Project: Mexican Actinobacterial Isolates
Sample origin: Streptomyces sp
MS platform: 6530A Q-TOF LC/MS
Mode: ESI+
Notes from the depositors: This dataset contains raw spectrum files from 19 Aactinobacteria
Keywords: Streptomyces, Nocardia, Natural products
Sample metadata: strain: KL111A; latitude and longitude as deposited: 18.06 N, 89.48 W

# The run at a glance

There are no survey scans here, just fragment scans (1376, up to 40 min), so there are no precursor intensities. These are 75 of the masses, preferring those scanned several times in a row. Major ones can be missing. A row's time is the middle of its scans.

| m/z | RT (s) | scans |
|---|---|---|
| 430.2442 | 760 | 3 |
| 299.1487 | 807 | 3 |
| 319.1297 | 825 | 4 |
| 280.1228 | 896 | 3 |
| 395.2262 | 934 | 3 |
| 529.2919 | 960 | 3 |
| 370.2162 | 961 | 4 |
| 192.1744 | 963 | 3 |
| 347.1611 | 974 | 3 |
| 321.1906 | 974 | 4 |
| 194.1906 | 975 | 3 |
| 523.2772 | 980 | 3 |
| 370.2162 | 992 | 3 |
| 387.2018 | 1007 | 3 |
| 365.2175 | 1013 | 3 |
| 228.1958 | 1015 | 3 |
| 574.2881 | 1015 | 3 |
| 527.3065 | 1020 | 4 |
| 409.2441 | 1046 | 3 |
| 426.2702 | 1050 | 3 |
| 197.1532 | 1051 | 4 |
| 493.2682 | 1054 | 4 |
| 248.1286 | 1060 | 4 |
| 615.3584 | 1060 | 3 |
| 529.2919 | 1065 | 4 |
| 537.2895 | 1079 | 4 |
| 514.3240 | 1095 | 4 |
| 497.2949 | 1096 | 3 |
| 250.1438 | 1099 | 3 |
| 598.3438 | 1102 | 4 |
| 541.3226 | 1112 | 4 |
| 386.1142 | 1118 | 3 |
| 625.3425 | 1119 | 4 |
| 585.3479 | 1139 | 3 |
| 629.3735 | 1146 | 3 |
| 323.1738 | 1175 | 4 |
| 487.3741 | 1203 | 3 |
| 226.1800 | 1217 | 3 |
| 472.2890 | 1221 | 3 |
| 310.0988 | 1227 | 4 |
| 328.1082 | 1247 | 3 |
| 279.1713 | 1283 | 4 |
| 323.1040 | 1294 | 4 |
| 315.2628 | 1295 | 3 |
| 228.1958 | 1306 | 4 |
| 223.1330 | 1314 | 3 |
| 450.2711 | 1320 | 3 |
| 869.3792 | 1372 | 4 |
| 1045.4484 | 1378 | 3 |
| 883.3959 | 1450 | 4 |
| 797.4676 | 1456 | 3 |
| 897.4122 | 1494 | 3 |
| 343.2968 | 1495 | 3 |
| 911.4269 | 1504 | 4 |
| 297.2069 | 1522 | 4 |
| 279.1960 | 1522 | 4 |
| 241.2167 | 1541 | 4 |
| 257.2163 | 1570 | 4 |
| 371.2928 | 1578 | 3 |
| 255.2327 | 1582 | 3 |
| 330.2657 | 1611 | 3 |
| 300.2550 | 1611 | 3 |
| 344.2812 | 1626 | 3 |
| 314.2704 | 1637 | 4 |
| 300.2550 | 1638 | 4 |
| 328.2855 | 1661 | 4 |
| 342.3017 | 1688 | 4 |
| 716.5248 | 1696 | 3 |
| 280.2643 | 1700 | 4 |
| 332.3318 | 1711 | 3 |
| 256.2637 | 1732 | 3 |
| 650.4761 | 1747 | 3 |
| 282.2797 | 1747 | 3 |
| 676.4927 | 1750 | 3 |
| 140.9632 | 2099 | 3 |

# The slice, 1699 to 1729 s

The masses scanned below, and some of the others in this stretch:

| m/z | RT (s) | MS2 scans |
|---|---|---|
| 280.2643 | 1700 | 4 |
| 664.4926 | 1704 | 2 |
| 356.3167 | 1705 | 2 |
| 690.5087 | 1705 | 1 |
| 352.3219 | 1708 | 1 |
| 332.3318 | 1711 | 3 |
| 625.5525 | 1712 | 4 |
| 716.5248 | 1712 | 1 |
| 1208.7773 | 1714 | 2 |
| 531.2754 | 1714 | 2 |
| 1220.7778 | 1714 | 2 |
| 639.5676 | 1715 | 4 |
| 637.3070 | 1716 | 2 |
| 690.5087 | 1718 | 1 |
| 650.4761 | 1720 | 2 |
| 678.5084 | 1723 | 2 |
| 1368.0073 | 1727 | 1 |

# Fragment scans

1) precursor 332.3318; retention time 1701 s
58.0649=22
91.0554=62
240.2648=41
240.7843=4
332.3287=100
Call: [M]+ of C23H42N: Benzyl-dimethyl-tetradecylammonium, CCCCCCCCCCCCCC[N+](C)(C)Cc1ccccc1, or an isomer much like it. Estimated probability 0.96. Class: Benzene and substituted derivatives.
Candidates for C23H42N [M]+, with the chance of each: Benzyl-dimethyl-tetradecylammonium, CCCCCCCCCCCCCC[N+](C)(C)Cc1ccccc1, p=48% | other, p=52%
Peak assignments: 58.0649: C3H8N+ | 91.0554: C7H7+ | 332.3287: precursor

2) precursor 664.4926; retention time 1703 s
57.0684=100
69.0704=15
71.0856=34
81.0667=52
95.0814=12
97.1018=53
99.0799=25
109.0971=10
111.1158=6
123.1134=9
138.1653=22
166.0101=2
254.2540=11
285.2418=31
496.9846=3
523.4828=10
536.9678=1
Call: Lipid PE 30:0 (C35H70NO8P, [M+H]+); chains and positions are not fixed. Estimated probability 0.90.
Peak assignments: 57.0684: C4H9+ | 69.0704: C5H9+ | 71.0856: C5H11+ | 97.1018: C7H13+ | 99.0799: C6H11O+ | 111.1158: C8H15+ | 285.2418: C17H33O3+

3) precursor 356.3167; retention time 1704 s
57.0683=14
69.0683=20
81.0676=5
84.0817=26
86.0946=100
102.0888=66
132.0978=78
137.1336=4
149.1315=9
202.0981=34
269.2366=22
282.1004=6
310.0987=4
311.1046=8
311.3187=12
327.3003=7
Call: Ion formula C21H42NO3+; adduct and structure open. Estimated probability 0.93. Class: Carboxylic acids and derivatives.
Candidates for C21H41NO3 [M+H]+, with the chance of each: 3-methyl-2-(pentadecanoylamino)pentanoic acid, CCCCCCCCCCCCCCC(=O)NC(C(=O)O)C(C)CC, p=16% | other, p=84%
Peak assignments: 57.0683: C4H9+ | 69.0683: C5H9+ | 84.0817: C5H10N+ | 86.0946: C5H12N+ | 149.1315: C11H17+

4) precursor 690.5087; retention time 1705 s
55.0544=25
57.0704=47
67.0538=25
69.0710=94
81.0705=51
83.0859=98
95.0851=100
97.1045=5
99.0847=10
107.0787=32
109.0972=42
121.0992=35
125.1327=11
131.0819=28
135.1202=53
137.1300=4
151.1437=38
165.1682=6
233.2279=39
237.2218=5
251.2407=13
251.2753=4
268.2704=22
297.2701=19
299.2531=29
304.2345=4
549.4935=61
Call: phosphatidylethanolamine; PE 32:1; C37H72NO8P; [M+H]+.
Peak assignments: 55.0544: C4H7+ | 57.0704: C4H9+ | 67.0538: C5H7+ | 69.0710: C5H9+ | 81.0705: C6H9+ | 83.0859: C6H11+ | 95.0851: C7H11+ | 121.0992: C9H13+ | 125.1327: C9H17+ | 233.2279: C17H29+ | 237.2218: C16H29O+ | 251.2753: C18H35+ | 549.4935: C32H70O4P+

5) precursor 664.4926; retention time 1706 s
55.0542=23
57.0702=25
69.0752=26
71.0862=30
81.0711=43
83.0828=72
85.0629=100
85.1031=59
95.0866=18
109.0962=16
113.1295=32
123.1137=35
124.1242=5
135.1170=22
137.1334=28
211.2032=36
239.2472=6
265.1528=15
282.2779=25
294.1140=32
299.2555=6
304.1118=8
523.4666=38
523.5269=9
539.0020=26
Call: Lipid: PE 30:0 (C35H70NO8P, [M+H]+).
Peak assignments: 55.0542: C4H7+ | 57.0702: C4H9+ | 71.0862: C5H11+ | 81.0711: C6H9+ | 85.0629: C5H9O+ | 95.0866: C7H11+ | 135.1170: C10H15+ | 137.1334: C10H17+ | 211.2032: C14H27O+ | 265.1528: C12H26O4P+ | 282.2779: C18H36NO+ | 299.2555: C18H35O3+ | 523.4666: C33H63O4+

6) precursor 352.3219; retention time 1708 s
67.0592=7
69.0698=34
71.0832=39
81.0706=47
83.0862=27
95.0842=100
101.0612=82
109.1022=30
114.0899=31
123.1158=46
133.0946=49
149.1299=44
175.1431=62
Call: Ion formula C22H42NO2+; adduct and structure open. Estimated probability 0.92.
Peak assignments: 69.0698: C5H9+ | 81.0706: C6H9+ | 83.0862: C6H11+ | 95.0842: C7H11+ | 101.0612: C5H9O2+ | 109.1022: C8H13+ | 114.0899: C6H12NO+ | 123.1158: C9H15+

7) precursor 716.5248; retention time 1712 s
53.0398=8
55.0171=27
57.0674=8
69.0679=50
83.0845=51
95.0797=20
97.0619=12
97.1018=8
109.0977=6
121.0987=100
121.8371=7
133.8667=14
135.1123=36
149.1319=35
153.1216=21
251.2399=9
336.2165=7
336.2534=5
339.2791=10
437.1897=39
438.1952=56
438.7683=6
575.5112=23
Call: Ion formula C39H75NO8P+; adduct and structure open. Some main peaks are unassigned, so the spectrum may be mixed.

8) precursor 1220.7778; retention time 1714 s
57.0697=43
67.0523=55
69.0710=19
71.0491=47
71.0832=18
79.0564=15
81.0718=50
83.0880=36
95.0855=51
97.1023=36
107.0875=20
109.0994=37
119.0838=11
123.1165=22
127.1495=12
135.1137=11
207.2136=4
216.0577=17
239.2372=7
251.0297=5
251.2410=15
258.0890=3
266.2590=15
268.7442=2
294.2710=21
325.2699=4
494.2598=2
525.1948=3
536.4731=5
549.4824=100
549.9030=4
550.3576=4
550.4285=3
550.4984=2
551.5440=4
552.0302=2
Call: Low-mass fragments fit 127.1495 C9H19+, 97.1023 C7H13+, 69.0710 C5H9+, 57.0697 C4H9+.

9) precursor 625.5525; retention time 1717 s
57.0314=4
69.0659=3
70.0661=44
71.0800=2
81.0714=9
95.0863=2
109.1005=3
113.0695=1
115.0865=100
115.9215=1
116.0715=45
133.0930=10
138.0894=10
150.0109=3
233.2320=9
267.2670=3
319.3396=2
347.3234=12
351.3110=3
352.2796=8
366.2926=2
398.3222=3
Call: Likely formula C37H72N2O5 ([M+H]+, ion C37H73N2O5+). Estimated probability 0.95. Class: Carboxylic acids and derivatives.
Candidates for C37H72N2O5 [M+H]+, with the chance of each: CCCCCCCCCCCCCCCC(=O)OC(CCCCCCCCCCCCC)CC(=O)NC(CCCN)C(=O)O, p=20% | CCCCCCCCCCCCCCCC(=O)OC(CCCCCCCC)CCCCCCC(=O)NC(CCCN)C(=O)O, p=5% | other, p=75%
Peak assignments: 70.0661: C4H8N+ | 81.0714: C6H9+ | 115.0865: C5H11N2O+ | 116.0715: C5H10NO2+ | 138.0894: C8H12NO+ | 347.3234: C19H43N2O3+ | 352.2796: C21H38NO3+

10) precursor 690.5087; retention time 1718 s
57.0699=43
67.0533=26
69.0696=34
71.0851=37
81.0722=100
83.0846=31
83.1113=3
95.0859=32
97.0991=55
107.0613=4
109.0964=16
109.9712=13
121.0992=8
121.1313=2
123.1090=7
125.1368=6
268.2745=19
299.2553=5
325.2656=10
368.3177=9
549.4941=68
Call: Fragments are those of a phosphatidylethanolamine. Mass fits PE 32:1, C37H72NO8P, as [M+H]+.
Peak assignments: 57.0699: C4H9+ | 67.0533: C5H7+ | 69.0696: C5H9+ | 71.0851: C5H11+ | 83.0846: C6H11+ | 95.0859: C7H11+ | 97.0991: C7H13+ | 121.0992: C9H13+ | 299.2553: C18H35O3+ | 368.3177: C22H42NO3+ | 549.4941: C32H70O4P+

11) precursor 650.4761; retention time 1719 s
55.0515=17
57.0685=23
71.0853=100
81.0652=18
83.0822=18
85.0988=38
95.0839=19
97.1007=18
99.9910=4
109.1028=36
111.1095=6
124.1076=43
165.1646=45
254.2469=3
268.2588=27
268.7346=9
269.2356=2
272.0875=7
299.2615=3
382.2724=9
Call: Best ion formula, uncertain: C34H69NO8P+. Estimated probability 0.81. Class: Glycerophospholipids.
Peak assignments: 57.0685: C4H9+ | 71.0853: C5H11+ | 95.0839: C7H11+ | 97.1007: C7H13+ | 165.1646: C12H21+ | 272.0875: C8H19NO7P+ | 382.2724: C18H41NO5P+

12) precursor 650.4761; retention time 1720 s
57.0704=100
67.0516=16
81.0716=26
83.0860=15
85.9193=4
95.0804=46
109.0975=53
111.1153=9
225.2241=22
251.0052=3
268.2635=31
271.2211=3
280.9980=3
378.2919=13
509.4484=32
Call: phosphatidylethanolamine; PE 29:0; C34H68NO8P; [M+H]+.
Peak assignments: 57.0704: C4H9+ | 83.0860: C6H11+ | 111.1153: C8H15+ | 268.2635: C17H34NO+

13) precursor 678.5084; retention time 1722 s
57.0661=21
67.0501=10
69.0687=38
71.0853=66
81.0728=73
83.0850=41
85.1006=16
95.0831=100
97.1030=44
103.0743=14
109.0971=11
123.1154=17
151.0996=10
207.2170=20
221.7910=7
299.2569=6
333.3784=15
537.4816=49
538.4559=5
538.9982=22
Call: phosphatidylethanolamine; PE 31:0; C36H72NO8P; [M+H]+.
Peak assignments: 69.0687: C5H9+ | 71.0853: C5H11+ | 83.0850: C6H11+ | 85.1006: C6H13+ | 103.0743: C5H11O2+ | 123.1154: C9H15+ | 299.2569: C18H35O3+ | 538.4559: C29H65NO5P+

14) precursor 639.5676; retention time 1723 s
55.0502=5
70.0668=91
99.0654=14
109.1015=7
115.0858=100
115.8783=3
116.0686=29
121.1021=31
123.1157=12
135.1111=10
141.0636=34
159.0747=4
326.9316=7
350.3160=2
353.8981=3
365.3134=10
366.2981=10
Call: Tentatively 5-amino-2-(7-henicosanoyloxydodecanoylamino)pentanoic acid, CCCCCCCCCCCCCCCCCCCCC(=O)OC(CCCCC)CCCCCC(=O)NC(CCCN)C(=O)O or a related isomer (C38H74N2O5, [M+H]+). Estimated probability 0.52. Class: Carboxylic acids and derivatives.
Peak assignments: 70.0668: C4H8N+ | 109.1015: C8H13+ | 115.0858: C5H11N2O+ | 116.0686: C5H10NO2+ | 121.1021: C9H13+ | 123.1157: C9H15+ | 135.1111: C5H15N2O2+ | 141.0636: C6H9N2O2+ | 159.0747: C6H11N2O3+ | 365.3134: C22H41N2O2+ | 366.2981: C22H40NO3+

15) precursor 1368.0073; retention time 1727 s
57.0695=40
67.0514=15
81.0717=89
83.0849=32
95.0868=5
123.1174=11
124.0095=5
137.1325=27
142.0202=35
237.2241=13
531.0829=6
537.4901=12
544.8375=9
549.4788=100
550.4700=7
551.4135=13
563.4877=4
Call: Low-mass fragments fit 123.1174 C9H15+, 83.0849 C6H11+, 57.0695 C4H9+.

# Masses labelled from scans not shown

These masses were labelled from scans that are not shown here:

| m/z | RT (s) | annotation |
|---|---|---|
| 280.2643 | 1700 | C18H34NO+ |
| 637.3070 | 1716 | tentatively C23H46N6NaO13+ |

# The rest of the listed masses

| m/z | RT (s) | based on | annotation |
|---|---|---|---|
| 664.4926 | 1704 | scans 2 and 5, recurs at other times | PE 30:0, C35H70NO8P [M+H]+ (perhaps background, or a peak's tail) |
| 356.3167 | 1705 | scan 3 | C21H42NO3+ |
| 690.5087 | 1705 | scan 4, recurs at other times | PE 32:1, C37H72NO8P [M+H]+ (perhaps background, or a peak's tail) |
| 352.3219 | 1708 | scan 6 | C22H42NO2+ |
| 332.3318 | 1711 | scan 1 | Benzyl-dimethyl-tetradecylammonium or an isomer, C23H42N [M]+, usually a lab contaminant |
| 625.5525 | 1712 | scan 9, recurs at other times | probably C37H72N2O5 [M+H]+ (perhaps background, or a peak's tail) |
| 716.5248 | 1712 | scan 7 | probably C39H75NO8P+ (the spectrum may be mixed) |
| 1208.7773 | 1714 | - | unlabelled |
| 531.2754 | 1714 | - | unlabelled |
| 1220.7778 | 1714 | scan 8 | unlabelled |
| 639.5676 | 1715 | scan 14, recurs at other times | tentatively 5-amino-2-(7-henicosanoyloxydodecanoylamino)pentanoic acid or an isomer, C38H74N2O5 [M+H]+ (perhaps background, or a peak's tail) |
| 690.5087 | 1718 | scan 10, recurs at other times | PE 32:1, C37H72NO8P [M+H]+ (perhaps background, or a peak's tail) |
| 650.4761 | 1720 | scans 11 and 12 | PE 29:0, C34H68NO8P [M+H]+ |
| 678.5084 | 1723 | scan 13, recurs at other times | PE 31:0, C36H72NO8P [M+H]+ (perhaps background, or a peak's tail) |
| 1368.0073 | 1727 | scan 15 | unlabelled |